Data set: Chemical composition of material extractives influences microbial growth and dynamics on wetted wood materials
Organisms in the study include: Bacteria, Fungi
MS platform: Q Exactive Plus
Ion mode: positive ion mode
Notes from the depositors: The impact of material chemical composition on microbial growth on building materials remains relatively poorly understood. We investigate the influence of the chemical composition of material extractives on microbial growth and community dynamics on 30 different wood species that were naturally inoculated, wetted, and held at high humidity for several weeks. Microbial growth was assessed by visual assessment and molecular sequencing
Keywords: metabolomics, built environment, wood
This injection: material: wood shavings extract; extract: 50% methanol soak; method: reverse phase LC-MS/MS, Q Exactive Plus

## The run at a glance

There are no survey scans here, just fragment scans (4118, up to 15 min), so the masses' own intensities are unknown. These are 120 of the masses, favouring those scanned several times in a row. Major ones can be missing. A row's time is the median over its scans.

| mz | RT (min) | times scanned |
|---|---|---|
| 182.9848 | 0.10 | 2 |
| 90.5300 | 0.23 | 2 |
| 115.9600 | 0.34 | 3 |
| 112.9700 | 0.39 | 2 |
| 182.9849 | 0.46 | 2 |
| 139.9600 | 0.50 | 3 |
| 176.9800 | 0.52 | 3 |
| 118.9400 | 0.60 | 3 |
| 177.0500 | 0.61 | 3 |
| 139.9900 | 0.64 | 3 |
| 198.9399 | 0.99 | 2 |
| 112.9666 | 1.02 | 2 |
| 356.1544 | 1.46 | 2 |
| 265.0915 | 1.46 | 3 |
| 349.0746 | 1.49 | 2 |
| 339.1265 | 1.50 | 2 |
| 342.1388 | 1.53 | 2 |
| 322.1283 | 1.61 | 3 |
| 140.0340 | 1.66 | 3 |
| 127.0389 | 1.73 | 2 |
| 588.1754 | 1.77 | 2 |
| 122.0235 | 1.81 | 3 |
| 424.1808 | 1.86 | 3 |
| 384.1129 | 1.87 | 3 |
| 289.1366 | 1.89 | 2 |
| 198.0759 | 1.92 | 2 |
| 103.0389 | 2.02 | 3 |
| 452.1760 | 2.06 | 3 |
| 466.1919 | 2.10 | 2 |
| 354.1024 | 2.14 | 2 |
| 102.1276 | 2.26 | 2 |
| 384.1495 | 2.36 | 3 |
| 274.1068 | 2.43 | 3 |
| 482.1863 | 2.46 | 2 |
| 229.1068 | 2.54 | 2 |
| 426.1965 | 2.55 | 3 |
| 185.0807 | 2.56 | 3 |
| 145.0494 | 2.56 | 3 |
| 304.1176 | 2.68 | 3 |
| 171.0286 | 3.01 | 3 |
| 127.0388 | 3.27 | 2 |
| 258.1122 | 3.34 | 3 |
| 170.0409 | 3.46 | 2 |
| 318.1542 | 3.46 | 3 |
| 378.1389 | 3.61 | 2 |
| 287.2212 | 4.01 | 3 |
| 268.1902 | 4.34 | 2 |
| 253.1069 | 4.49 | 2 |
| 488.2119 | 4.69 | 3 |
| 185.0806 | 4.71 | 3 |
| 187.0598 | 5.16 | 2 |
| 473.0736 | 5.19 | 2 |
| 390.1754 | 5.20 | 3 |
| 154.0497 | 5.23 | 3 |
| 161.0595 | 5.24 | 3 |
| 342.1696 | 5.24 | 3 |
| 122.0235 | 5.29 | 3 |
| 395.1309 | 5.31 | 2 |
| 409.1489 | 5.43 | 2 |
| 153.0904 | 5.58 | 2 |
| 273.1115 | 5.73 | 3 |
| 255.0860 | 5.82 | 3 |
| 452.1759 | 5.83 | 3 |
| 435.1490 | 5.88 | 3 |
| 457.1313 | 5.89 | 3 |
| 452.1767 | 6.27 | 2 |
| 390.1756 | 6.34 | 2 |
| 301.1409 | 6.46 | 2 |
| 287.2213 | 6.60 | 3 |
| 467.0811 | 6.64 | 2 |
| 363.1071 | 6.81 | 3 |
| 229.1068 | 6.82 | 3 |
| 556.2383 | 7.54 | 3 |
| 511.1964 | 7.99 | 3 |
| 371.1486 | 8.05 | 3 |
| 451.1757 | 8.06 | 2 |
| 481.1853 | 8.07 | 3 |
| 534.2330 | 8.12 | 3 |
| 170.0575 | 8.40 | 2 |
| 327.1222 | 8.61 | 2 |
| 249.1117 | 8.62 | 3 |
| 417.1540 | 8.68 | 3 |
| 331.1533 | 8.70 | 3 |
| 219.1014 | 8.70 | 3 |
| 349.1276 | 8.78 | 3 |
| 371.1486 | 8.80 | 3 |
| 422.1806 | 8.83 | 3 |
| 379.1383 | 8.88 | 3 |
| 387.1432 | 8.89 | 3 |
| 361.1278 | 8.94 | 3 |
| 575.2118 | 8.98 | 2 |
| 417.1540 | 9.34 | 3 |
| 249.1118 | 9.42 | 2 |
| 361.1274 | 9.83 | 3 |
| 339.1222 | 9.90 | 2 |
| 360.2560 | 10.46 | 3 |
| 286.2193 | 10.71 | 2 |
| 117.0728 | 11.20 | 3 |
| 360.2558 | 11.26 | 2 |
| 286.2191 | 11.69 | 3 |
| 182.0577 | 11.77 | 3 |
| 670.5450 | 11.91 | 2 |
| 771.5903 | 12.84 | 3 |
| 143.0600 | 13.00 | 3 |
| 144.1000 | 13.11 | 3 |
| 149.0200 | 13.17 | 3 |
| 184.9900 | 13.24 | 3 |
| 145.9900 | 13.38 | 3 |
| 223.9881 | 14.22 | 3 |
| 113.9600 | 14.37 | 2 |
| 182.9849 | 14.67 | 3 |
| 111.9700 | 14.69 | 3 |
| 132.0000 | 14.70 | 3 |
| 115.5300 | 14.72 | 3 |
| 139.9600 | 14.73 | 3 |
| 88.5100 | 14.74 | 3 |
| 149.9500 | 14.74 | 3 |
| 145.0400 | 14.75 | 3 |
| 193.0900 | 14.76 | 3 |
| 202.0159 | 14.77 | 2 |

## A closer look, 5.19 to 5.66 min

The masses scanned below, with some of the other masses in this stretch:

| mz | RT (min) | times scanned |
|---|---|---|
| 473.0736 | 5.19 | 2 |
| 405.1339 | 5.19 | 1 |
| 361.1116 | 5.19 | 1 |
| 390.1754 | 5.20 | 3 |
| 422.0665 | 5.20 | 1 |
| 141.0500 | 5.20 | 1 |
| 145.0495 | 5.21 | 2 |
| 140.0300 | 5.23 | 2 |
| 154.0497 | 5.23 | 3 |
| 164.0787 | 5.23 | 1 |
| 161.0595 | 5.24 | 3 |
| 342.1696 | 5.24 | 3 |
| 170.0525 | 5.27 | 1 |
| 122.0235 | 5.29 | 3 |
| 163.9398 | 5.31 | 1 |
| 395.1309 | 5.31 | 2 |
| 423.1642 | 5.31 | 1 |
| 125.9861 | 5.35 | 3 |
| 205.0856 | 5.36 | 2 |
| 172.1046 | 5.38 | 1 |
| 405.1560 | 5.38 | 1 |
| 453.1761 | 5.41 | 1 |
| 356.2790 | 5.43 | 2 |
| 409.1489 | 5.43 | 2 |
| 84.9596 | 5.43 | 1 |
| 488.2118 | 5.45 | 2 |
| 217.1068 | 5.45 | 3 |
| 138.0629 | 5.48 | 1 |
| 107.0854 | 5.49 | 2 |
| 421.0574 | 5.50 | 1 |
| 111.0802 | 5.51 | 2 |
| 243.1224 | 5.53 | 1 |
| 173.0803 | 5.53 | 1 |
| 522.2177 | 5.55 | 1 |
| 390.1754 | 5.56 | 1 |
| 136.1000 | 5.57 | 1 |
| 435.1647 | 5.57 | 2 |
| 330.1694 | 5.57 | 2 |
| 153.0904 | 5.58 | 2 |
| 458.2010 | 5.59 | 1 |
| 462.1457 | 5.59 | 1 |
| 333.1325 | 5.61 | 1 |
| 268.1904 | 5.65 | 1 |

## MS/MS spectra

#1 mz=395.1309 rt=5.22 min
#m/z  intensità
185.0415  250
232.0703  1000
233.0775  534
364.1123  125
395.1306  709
Syringin, COc1cc(C=CCO)cc(OC)c1OC1OC(CO)C(O)C(O)C1O or a close isomer (C17H24O9, [M+Na]+). Confidence 0.91.
Peak formulas, by exact mass:
- 395.1306 = C17H24NaO9+ precursor
- 364.1123 = C16H21NaO8+•
- 233.0775 = C11H14NaO4+
- 232.0703 = C11H13NaO4+•
- 185.0415 = C6H10NaO5+

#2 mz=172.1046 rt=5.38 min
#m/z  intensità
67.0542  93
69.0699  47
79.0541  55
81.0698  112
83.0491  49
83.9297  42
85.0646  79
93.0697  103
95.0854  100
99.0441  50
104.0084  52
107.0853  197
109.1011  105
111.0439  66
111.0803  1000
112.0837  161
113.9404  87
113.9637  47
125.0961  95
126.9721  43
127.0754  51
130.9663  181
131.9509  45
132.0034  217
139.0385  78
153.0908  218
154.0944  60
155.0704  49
Tentative composition C9H15O3+. The selected precursor is its M+1 isotope peak. Confidence 0.72.

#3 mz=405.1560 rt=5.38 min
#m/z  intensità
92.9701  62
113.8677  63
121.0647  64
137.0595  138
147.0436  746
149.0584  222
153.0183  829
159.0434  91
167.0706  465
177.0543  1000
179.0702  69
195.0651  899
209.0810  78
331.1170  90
Fragments with one fitting formula: 167.0706 C9H11O3+, 121.0647 C8H9O+. Candidate ion formulas, none certain: C22H21N4O4+, score 0.16.

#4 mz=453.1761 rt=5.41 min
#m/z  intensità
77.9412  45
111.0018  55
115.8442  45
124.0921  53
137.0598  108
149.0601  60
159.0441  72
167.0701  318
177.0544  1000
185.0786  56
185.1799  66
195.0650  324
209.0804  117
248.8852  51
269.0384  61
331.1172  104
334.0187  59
Composition C22H29O10+; not identified further. Confidence 0.97.
Peak formulas, by exact mass:
- 331.1172 = C18H19O6+
- 209.0804 = C11H13O4+
- 195.0650 = C10H11O4+
- 177.0544 = C10H9O3+
- 167.0701 = C9H11O3+
- 159.0441 = C10H7O2+
- 149.0601 = C9H9O2+
- 137.0598 = C8H9O2+

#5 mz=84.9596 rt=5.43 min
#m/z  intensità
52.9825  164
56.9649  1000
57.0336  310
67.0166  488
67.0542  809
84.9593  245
Mass differences fit CO to 56.9649.

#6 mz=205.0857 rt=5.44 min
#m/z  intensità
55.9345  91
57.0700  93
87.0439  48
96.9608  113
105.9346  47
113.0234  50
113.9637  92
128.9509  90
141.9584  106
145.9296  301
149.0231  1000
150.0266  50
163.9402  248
Tentatively Monobutyl phthalate, CCCCOC(=O)c1ccccc1C(=O)O (C12H14O4, [M+H-H2O]+). Confidence 0.59.
Candidates for C12H14O4 [M+H-H2O]+, with the chance of each:
- Monobutyl phthalate, CCCCOC(=O)c1ccccc1C(=O)O (59%)
- not listed (41%)
Peak formulas, by exact mass:
- 149.0231 = C8H5O3+ (loss of C4H8)
- 113.0234 = C5H5O3+ (loss of C7H8)
- 87.0439 = C4H7O2+
- 57.0700 = C4H9+

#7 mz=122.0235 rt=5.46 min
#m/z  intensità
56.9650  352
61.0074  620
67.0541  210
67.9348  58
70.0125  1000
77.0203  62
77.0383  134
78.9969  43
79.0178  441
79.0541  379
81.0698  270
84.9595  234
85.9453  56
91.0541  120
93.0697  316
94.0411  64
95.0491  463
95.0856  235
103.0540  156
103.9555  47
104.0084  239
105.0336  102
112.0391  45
Composition C6H4NO2+; not identified further. Some main peaks are unassigned, so the spectrum may be mixed.

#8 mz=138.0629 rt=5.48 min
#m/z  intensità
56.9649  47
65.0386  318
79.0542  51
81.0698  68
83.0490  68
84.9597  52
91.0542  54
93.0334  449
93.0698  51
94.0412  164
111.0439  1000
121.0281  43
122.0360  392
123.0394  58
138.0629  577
No confident match or formula.

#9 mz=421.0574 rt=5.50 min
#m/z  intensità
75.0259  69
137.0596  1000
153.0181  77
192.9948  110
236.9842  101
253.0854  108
Candidate ion formulas, none certain: C19H17O9S+, score 0.26; C18H14N4NaO5S+, score 0.10.

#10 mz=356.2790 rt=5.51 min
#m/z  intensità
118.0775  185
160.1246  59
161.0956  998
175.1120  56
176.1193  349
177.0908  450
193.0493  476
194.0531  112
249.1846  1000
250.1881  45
Tentative composition C20H38NO4+. A better scan would help confirm this. Confidence 0.76.
Peak formulas, by exact mass:
- 177.0908 = C11H13O2+
- 176.1193 = C12H16O+•
- 175.1120 = C12H15O+
- 161.0956 = C11H13O+
- 118.0775 = C9H10+•

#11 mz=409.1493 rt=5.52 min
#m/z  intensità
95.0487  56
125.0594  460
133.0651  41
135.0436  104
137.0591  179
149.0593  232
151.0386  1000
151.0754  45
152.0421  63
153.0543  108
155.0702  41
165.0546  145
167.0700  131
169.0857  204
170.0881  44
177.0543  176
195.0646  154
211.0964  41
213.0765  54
Likely formula C20H24O9 ([M+H]+, ion C20H25O9+). Confidence 0.84.
Candidates for C20H24O9 [M+H]+, with the chance of each:
- COc1cc(C(=O)C(CO)Oc2ccc(C(O)C(O)CO)cc2OC)ccc1O (in silico) (8%)
- COc1cc(C(O)C(CO)Oc2c(OC)cc(C(=O)CO)cc2OC)ccc1O (3%)
- not listed (89%)
Peak formulas, by exact mass:
- 211.0964 = C11H15O4+
- 195.0646 = C10H11O4+
- 177.0543 = C10H9O3+
- 169.0857 = C9H13O3+
- 167.0700 = C9H11O3+
- 165.0546 = C9H9O3+
- 155.0702 = C8H11O3+
- 153.0543 = C8H9O3+
- 151.0754 = C9H11O2+
- 151.0386 = C8H7O3+
- 149.0593 = C9H9O2+
- 137.0591 = C8H9O2+
- 135.0436 = C8H7O2+
- 133.0651 = C9H9O+
- 125.0594 = C7H9O2+
- 95.0487 = C6H7O+

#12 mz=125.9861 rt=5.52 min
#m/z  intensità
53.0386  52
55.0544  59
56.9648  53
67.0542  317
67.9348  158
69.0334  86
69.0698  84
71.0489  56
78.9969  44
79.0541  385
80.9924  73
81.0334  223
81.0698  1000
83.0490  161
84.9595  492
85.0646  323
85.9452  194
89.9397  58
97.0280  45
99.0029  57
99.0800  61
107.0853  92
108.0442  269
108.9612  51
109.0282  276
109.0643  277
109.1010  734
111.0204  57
No annotation.

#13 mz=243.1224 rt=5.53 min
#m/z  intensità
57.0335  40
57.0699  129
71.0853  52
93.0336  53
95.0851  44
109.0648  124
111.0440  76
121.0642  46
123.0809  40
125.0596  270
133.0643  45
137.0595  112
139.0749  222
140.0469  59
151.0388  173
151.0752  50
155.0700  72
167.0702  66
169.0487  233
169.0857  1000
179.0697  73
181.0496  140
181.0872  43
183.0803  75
Likely formula C12H18O5 ([M+H]+, ion C12H19O5+). Confidence 0.99.
Peak formulas, by exact mass:
- 181.0496 = C9H9O4+
- 179.0697 = C10H11O3+
- 169.0857 = C9H13O3+ (loss of C3H6O2)
- 169.0487 = C8H9O4+ (loss of C4H10O)
- 167.0702 = C9H11O3+ (loss of C3H8O2)
- 155.0700 = C8H11O3+ (loss of C4H8O2)
- 151.0752 = C9H11O2+ (loss of C3H8O3)
- 139.0749 = C8H11O2+
- 137.0595 = C8H9O2+
- 133.0643 = C9H9O+
- 125.0596 = C7H9O2+
- 123.0809 = C8H11O+
- 121.0642 = C8H9O+
- 111.0440 = C6H7O2+
- 109.0648 = C7H9O+
- 95.0851 = C7H11+
- 93.0336 = C6H5O+
- 71.0853 = C5H11+
- 57.0699 = C4H9+
- 57.0335 = C3H5O+

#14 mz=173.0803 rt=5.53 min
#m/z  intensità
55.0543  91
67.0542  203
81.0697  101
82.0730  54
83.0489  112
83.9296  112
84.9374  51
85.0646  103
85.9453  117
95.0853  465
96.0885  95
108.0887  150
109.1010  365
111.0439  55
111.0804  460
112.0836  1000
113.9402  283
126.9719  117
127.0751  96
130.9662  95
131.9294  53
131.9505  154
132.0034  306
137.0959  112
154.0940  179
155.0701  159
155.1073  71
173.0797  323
Composition C8H13O4+; not identified further. Possibly formed in the source. Some main peaks are unassigned, so the spectrum may be mixed.

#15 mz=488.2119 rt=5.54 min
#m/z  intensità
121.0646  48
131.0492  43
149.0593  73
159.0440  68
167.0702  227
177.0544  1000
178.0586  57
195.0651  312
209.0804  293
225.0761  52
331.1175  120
Likely formula C22H30O11 ([M+NH4]+, ion C22H34NO11+). Confidence 0.88.
Peak formulas, by exact mass:
- 225.0761 = C11H13O5+
- 209.0804 = C11H13O4+
- 195.0651 = C10H11O4+
- 177.0544 = C10H9O3+
- 167.0702 = C9H11O3+
- 159.0440 = C10H7O2+
- 149.0593 = C9H9O2+
- 131.0492 = C9H7O+
- 121.0646 = C8H9O+

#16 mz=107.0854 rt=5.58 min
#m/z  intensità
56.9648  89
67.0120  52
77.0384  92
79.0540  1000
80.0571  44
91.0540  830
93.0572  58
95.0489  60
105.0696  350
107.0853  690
Composition C8H11+; not identified further. Possibly formed in the source. Confidence 1.00.
Peak formulas, by exact mass:
- 107.0853 = C8H11+ precursor
- 91.0540 = C7H7+ (loss of CH4)
- 79.0540 = C6H7+ (loss of C2H4)
- 77.0384 = C6H5+ (loss of C2H6)

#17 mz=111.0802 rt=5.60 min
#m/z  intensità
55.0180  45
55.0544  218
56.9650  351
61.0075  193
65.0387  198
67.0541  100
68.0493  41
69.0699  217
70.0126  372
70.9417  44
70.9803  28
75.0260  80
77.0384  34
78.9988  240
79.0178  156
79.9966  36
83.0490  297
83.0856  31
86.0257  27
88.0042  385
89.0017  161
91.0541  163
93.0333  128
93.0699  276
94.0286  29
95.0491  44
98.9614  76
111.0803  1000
Likely formula C7H10O ([M+H]+, ion C7H11O+).

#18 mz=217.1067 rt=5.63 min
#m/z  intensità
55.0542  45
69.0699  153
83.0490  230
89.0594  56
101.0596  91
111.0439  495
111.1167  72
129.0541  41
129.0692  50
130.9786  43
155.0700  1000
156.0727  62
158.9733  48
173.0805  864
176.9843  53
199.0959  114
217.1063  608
Composition C10H17O5+; not identified further. Confidence 0.99.
Peak formulas, by exact mass:
- 217.1063 = C10H17O5+ precursor
- 199.0959 = C10H15O4+ (loss of H2O)
- 173.0805 = C8H13O4+ (loss of C2H4O)
- 155.0700 = C8H11O3+ (loss of C2H6O2)
- 129.0541 = C6H9O3+ (loss of C4H8O2)
- 111.1167 = C8H15+
- 111.0439 = C6H7O2+
- 101.0596 = C5H9O2+
- 89.0594 = C4H9O2+
- 83.0490 = C5H7O+
- 69.0699 = C5H9+
- 55.0542 = C4H7+

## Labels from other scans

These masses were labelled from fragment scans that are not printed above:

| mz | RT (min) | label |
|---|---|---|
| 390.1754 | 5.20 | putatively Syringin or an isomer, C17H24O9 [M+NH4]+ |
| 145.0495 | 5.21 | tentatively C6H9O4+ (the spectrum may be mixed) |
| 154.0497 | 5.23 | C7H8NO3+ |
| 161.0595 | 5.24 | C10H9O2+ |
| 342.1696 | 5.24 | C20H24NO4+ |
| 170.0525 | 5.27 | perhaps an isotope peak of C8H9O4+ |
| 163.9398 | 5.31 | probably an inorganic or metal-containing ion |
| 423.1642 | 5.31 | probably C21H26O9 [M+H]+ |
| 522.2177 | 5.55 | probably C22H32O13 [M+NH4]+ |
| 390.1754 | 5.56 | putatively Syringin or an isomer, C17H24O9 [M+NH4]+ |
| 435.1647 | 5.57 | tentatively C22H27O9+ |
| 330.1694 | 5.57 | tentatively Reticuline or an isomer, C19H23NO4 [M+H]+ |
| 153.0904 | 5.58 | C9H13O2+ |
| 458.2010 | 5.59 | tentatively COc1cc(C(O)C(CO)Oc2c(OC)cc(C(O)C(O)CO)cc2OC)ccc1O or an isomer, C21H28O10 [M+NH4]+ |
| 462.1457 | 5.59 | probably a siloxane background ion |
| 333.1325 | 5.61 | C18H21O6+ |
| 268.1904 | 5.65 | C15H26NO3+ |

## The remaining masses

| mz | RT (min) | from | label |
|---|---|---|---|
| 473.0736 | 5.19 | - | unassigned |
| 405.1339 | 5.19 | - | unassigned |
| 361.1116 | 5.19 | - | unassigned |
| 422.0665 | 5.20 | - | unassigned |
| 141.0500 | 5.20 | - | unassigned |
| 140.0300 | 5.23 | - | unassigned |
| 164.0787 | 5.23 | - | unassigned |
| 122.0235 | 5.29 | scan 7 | probably C6H4NO2+ (the spectrum may be mixed) |
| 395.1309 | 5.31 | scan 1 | Syringin or an isomer, C17H24O9 [M+Na]+ |
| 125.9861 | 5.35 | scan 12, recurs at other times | unassigned (perhaps background, or a peak's tail) |
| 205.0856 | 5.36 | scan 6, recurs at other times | tentatively Monobutyl phthalate, C12H14O4 [M+H-H2O]+, usually a lab contaminant (perhaps background, or a peak's tail) |
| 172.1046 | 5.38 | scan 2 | perhaps an isotope peak of C9H15O3+ |
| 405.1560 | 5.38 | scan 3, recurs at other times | unassigned (perhaps background, or a peak's tail) |
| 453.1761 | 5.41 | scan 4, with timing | probably [M+H-H2O]+ of the molecule that gives 488.2118 (C22H30O11) |
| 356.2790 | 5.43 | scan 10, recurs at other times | tentatively C20H38NO4+ (perhaps background, or a peak's tail) |
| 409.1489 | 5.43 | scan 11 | probably C20H24O9 [M+H]+ |
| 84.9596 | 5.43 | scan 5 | unassigned |
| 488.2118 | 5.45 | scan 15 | probably C22H30O11 [M+NH4]+ |
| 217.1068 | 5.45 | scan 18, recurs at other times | C10H17O5+ (perhaps background, or a peak's tail) |
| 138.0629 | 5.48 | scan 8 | unassigned |
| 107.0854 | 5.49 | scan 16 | C8H11+ |
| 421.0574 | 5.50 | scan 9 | unassigned |
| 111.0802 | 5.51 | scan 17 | probably C7H10O [M+H]+ |
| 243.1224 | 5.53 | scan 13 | probably C12H18O5 [M+H]+ |
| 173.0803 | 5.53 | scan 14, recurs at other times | probably C8H13O4+ (the spectrum may be mixed) (perhaps background, or a peak's tail) |
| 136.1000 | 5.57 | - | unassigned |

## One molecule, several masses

- At 5.45 min, 2 masses probably come from one molecule, C22H30O11: 488.2118 [M+NH4]+ and 453.1761 [M+H-H2O]+.